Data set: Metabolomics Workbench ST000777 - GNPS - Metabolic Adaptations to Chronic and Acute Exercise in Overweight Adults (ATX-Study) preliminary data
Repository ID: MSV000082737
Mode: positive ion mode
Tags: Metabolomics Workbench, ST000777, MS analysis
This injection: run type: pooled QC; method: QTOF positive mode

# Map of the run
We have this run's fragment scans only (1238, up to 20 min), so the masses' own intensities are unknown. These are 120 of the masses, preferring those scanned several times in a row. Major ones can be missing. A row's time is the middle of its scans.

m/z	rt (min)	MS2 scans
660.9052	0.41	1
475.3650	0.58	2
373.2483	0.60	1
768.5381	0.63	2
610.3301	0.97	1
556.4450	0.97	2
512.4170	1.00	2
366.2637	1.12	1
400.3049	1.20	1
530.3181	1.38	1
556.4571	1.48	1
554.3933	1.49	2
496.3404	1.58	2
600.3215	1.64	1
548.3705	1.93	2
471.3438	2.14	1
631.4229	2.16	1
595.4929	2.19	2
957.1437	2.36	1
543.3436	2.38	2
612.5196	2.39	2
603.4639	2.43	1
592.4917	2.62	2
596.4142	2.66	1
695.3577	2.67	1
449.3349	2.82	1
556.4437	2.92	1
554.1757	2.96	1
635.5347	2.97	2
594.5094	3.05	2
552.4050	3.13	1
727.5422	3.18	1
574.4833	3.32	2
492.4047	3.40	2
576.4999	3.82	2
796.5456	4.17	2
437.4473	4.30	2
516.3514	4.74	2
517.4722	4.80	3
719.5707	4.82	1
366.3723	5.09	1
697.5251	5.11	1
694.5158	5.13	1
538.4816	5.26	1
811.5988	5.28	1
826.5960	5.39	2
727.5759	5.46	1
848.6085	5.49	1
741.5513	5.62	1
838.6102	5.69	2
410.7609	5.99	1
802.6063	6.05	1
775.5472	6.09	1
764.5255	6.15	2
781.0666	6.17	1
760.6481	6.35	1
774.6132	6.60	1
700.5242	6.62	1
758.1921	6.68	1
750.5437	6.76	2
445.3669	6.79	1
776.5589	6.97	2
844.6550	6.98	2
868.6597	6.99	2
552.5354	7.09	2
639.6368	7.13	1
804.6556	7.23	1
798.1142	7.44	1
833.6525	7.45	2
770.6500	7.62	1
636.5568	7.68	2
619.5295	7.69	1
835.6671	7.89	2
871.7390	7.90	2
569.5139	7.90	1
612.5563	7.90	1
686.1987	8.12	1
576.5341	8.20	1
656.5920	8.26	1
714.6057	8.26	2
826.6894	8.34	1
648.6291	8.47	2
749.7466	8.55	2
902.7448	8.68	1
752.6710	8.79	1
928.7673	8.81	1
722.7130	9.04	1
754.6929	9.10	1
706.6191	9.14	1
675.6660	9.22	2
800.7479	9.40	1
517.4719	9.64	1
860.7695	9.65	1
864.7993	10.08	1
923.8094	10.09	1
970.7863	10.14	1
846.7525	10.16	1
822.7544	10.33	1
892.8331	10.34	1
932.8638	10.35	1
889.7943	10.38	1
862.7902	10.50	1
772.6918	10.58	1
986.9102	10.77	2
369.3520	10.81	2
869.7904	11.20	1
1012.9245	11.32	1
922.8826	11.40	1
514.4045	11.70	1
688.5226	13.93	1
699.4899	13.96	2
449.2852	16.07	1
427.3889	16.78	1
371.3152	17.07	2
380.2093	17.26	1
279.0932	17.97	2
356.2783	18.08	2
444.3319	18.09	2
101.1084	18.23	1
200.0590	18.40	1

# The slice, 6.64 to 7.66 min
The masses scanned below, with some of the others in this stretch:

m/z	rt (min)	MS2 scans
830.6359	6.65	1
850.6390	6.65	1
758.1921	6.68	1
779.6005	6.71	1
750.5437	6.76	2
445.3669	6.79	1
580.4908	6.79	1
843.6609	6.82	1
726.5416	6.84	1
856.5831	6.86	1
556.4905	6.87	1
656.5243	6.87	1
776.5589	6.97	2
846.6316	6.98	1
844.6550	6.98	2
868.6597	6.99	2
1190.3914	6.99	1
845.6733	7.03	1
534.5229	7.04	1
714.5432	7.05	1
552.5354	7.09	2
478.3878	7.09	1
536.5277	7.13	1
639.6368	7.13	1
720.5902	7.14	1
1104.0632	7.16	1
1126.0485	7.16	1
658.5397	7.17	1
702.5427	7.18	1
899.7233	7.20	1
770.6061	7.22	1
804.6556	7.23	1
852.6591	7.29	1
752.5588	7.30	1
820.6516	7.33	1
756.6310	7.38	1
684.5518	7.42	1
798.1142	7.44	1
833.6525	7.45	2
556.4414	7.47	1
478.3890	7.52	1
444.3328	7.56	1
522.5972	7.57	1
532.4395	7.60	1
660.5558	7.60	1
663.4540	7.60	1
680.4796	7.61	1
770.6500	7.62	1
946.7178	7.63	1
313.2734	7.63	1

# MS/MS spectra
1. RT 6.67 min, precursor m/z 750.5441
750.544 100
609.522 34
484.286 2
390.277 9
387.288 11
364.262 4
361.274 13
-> The ion is C43H77NO7P+.

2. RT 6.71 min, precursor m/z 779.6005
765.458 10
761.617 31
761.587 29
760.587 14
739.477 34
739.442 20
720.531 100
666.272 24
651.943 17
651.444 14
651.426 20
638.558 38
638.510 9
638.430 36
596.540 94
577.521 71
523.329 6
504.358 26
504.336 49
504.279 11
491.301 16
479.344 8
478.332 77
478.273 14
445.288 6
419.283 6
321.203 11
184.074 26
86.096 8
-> Tentative composition C43H85N2NaO6P+.

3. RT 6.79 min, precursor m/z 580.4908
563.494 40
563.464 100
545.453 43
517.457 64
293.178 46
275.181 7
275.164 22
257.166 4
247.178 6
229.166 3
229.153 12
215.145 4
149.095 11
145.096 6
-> The ion is C35H66NO5+. A better scan would help confirm this.

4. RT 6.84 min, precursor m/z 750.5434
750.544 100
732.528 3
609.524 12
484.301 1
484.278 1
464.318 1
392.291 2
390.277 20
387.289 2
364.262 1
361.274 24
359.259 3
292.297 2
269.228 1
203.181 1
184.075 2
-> The ion is C43H77NO7P+. Class: Glycerophospholipids.
Assigned peaks: 184.075: C5H15NO4P+ | 203.181: C15H23+ | 269.228: C20H29+ | 359.259: C23H35O3+ | 361.274: C23H37O3+ | 364.262: C18H39NO4P+ | 387.289: C25H39O3+ | 390.277: C20H41NO4P+ | 464.318: C23H47NO6P+ | 750.544: C43H77NO7P+ (precursor)

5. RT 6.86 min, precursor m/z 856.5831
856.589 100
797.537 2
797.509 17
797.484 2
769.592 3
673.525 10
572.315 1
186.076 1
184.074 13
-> Ion C48H84NNaO8P+, likely [M+Na]+ of C48H84NO8P; structure open.
Assigned peaks: 572.315: C30H48NNaO6P+ | 673.525: C45H69O4+ | 797.509: C45H75NaO8P+ | 797.537: C45H77NNaO7P+• | 856.589: C48H84NNaO8P+ (precursor)

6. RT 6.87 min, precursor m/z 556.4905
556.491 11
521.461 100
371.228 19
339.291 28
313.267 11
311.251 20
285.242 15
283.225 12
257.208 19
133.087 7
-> Ion C33H66NO5+, likely [M+NH4]+ of C33H62O5; structure open. Class: Glycerolipids.
Assigned peaks: 285.242: C17H33O3+ | 339.291: C21H39O3+ | 521.461: C33H61O4+ | 556.491: C33H66NO5+ (precursor)

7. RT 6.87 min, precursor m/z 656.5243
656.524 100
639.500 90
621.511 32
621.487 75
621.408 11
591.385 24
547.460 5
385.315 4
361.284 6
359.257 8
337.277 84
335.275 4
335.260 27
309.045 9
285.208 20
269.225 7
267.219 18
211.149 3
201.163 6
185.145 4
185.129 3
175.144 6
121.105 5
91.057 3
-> The ion is best explained as C41H70NO5+.
Assigned peaks: 285.208: C16H29O4+ | 335.260: C21H35O3+ | 335.275: C25H35+ | 621.487: C41H65O4+ | 621.511: C41H67NO3+• | 639.500: C41H67O5+ | 656.524: C41H70NO5+ (precursor)

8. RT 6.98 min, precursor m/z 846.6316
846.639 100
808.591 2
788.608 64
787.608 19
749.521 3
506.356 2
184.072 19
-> Tentative composition C50H89NO7P+.
Assigned peaks: 787.608: C48H84O6P+ | 788.608: C48H85O6P+• | 846.639: C50H89NO7P+ (precursor)

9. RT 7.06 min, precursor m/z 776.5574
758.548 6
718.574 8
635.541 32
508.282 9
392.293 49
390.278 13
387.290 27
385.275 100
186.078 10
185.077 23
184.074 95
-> The ion is C45H79NO7P+. Class: Glycerophospholipids.
Assigned peaks: 184.074: C5H15NO4P+ | 387.290: C25H39O3+ | 390.278: C20H41NO4P+ | 392.293: C20H43NO4P+ | 508.282: C27H43NO6P+ | 758.548: C45H77NO6P+

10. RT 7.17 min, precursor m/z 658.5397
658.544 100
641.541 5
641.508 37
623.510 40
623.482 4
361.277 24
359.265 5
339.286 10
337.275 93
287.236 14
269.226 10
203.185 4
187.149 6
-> The ion is C41H72NO5+. Class: Glycerolipids.
Assigned peaks: 187.149: C14H19+ | 269.226: C20H29+ | 337.275: C21H37O3+ | 361.277: C23H37O3+ | 623.510: C41H67O4+ | 658.544: C41H72NO5+ (precursor)

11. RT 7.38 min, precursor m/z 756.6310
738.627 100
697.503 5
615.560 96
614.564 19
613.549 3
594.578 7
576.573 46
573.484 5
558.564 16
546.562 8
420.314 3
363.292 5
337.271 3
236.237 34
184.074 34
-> Neutral losses: H2O to 738.627, C6H12O6 to 576.573.

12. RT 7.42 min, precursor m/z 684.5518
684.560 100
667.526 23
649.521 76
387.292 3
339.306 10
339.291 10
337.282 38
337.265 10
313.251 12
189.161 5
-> Tentative composition C43H74NO5+.
Assigned peaks: 339.291: C21H39O3+ | 339.306: C25H39+ | 387.292: C25H39O3+ | 649.521: C43H69O4+ | 684.560: C43H74NO5+ (precursor)

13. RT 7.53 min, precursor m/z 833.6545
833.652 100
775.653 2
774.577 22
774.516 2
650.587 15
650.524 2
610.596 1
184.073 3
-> Lipid SM 42:3;O2 (C47H91N2O6P, [M+Na]+); chains and positions are not fixed.
Assigned peaks: 774.577: C44H82NNaO6P+ | 833.652: C47H91N2NaO6P+ (precursor)

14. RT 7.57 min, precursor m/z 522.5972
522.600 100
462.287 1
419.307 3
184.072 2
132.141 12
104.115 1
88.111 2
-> The ion is C36H76N+.

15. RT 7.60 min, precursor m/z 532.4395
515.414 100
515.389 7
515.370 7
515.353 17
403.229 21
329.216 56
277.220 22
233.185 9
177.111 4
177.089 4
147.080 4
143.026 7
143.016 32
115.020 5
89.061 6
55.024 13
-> Neutral losses: NH3 to 515.414. Low-mass fragments fit 89.061 C4H9O2+. Tentative formulas, best first: C30H62NO4S+ 0.27.

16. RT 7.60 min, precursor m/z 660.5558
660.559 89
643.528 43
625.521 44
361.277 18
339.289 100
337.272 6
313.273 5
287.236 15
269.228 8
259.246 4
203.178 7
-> Ion C41H74NO5+, likely [M+NH4]+ of C41H70O5; structure open. Class: Glycerolipids.
Assigned peaks: 269.228: C20H29+ | 313.273: C19H37O3+ | 339.289: C21H39O3+ | 361.277: C23H37O3+ | 625.521: C41H69O4+ | 643.528: C41H71O5+ | 660.559: C41H74NO5+ (precursor)

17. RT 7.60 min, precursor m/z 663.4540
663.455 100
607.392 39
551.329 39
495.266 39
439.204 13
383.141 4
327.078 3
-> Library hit: Tris(2,4-di-tert-butylphenyl)phosphate; C42H63O4P; [M+H]+; CC(C)(C)c1ccc(OP(=O)(Oc2ccc(C(C)(C)C)cc2C(C)(C)C)Oc2ccc(C(C)(C)C)cc2C(C)(C)C)c(C(C)(C)C)c1.
Assigned peaks: 383.141: C22H24O4P+ | 439.204: C26H32O4P+ | 495.266: C30H40O4P+ | 551.329: C34H48O4P+ | 607.392: C38H56O4P+ | 663.455: C42H64O4P+ (precursor)

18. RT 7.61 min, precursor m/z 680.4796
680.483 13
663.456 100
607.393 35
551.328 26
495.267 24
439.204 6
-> Elutes with scan 17, and the two masses fit one molecule, C42H63O4P, as [M+H]+ there and [M+NH4]+ here. [M+NH4]+ of C42H63O4P; probably Tris(2,4-di-tert-butylphenyl)phosphate, CC(C)(C)c1ccc(OP(=O)(Oc2ccc(C(C)(C)C)cc2C(C)(C)C)Oc2ccc(C(C)(C)C)cc2C(C)(C)C)c(C(C)(C)C)c1 or a near isomer. Class: Organic phosphoric acids and derivatives.
Assigned peaks: 439.204: C26H32O4P+ | 495.267: C30H40O4P+ | 551.328: C34H48O4P+ | 607.393: C38H56O4P+ | 663.456: C42H64O4P+ | 680.483: C42H67NO4P+ (precursor)
Chance of each structure for C42H63O4P [M+NH4]+: 44% Tris(2,4-di-tert-butylphenyl)phosphate, CC(C)(C)c1ccc(OP(=O)(Oc2ccc(C(C)(C)C)cc2C(C)(C)C)Oc2ccc(C(C)(C)C)cc2C(C)(C)C)c(C(C)(C)C)c1 | 4% tris(3,5-ditert-butylphenyl) phosphate, CC(C)(C)c1cc(OP(=O)(Oc2cc(C(C)(C)C)cc(C(C)(C)C)c2)Oc2cc(C(C)(C)C)cc(C(C)(C)C)c2)cc(C(C)(C)C)c1 | 52% none of these

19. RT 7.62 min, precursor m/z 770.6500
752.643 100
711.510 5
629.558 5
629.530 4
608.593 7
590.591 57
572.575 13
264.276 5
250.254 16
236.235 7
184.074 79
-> Neutral losses: H2O to 752.643, C6H12O6 to 590.591.

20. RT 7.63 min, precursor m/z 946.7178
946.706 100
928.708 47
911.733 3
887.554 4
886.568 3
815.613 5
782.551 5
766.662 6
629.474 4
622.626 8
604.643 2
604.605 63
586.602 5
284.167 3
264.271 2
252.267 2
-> Ion C52H100NO13+, likely [M+H]+ of C52H99NO13; structure open. Class: Sphingolipids.
Assigned peaks: 284.167: C18H22NO2+ | 604.605: C40H78NO2+ | 766.662: C46H88NO7+ | 928.708: C52H98NO12+

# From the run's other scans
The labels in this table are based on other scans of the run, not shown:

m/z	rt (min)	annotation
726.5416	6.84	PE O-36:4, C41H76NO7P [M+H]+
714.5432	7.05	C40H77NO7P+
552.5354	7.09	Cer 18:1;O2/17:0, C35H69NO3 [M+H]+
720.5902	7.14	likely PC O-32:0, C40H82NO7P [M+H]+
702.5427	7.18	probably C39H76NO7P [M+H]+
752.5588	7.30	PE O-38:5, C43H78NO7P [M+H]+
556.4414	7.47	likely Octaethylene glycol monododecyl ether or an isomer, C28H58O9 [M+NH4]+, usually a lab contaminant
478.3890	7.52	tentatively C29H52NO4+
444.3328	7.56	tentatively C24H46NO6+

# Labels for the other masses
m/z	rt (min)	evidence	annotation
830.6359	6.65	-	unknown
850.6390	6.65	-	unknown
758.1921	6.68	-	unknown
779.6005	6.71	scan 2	tentatively C43H85N2NaO6P+
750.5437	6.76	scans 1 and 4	probably C43H77NO7P+
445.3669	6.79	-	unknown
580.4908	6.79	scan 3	probably C35H66NO5+
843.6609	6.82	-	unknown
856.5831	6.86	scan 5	probably C48H84NO8P [M+Na]+
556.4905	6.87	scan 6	probably C33H62O5 [M+NH4]+
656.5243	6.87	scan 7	C41H70NO5+
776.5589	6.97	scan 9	C45H79NO7P+
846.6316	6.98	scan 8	tentatively C50H89NO7P+
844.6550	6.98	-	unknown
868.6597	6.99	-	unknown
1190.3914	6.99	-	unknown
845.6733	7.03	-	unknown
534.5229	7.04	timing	probably [M+H-H2O]+ of the molecule that gives 552.5354 (Cer 18:1;O2/17:0)
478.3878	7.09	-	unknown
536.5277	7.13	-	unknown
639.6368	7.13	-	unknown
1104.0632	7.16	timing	probably [2M+H]+ of the molecule that gives 552.5354 (Cer 18:1;O2/17:0)
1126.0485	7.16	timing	probably [2M+Na]+ of the molecule that gives 552.5354 (Cer 18:1;O2/17:0)
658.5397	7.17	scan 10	C41H72NO5+
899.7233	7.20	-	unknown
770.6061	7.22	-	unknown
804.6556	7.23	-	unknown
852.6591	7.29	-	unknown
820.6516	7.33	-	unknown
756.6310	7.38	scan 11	unknown
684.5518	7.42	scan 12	tentatively C43H74NO5+
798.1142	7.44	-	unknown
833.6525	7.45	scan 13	SM 42:3;O2, C47H91N2O6P [M+Na]+
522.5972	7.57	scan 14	probably C36H76N+
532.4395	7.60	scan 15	unknown
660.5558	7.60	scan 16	probably C41H70O5 [M+NH4]+
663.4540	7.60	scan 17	putatively Tris(2,4-di-tert-butylphenyl)phosphate, C42H63O4P [M+H]+, usually a lab contaminant
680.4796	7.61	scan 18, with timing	probably [M+NH4]+ of the molecule that gives 663.4540 (putatively Tris(2,4-di-tert-butylphenyl)phosphate), usually a lab contaminant
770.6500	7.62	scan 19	unknown
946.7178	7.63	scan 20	probably C52H99NO13 [M+H]+
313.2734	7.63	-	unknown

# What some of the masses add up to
- At 7.09 min, 4 masses probably come from one molecule, Cer 18:1;O2/17:0 (C35H69NO3): 552.5354 [M+H]+, 534.5229 [M+H-H2O]+, 1104.0632 [2M+H]+ and 1126.0485 [2M+Na]+.
- At 7.60 min, 2 masses probably come from one molecule, putatively Tris(2,4-di-tert-butylphenyl)phosphate (C42H63O4P), usually a lab contaminant: 663.4540 [M+H]+ and 680.4796 [M+NH4]+.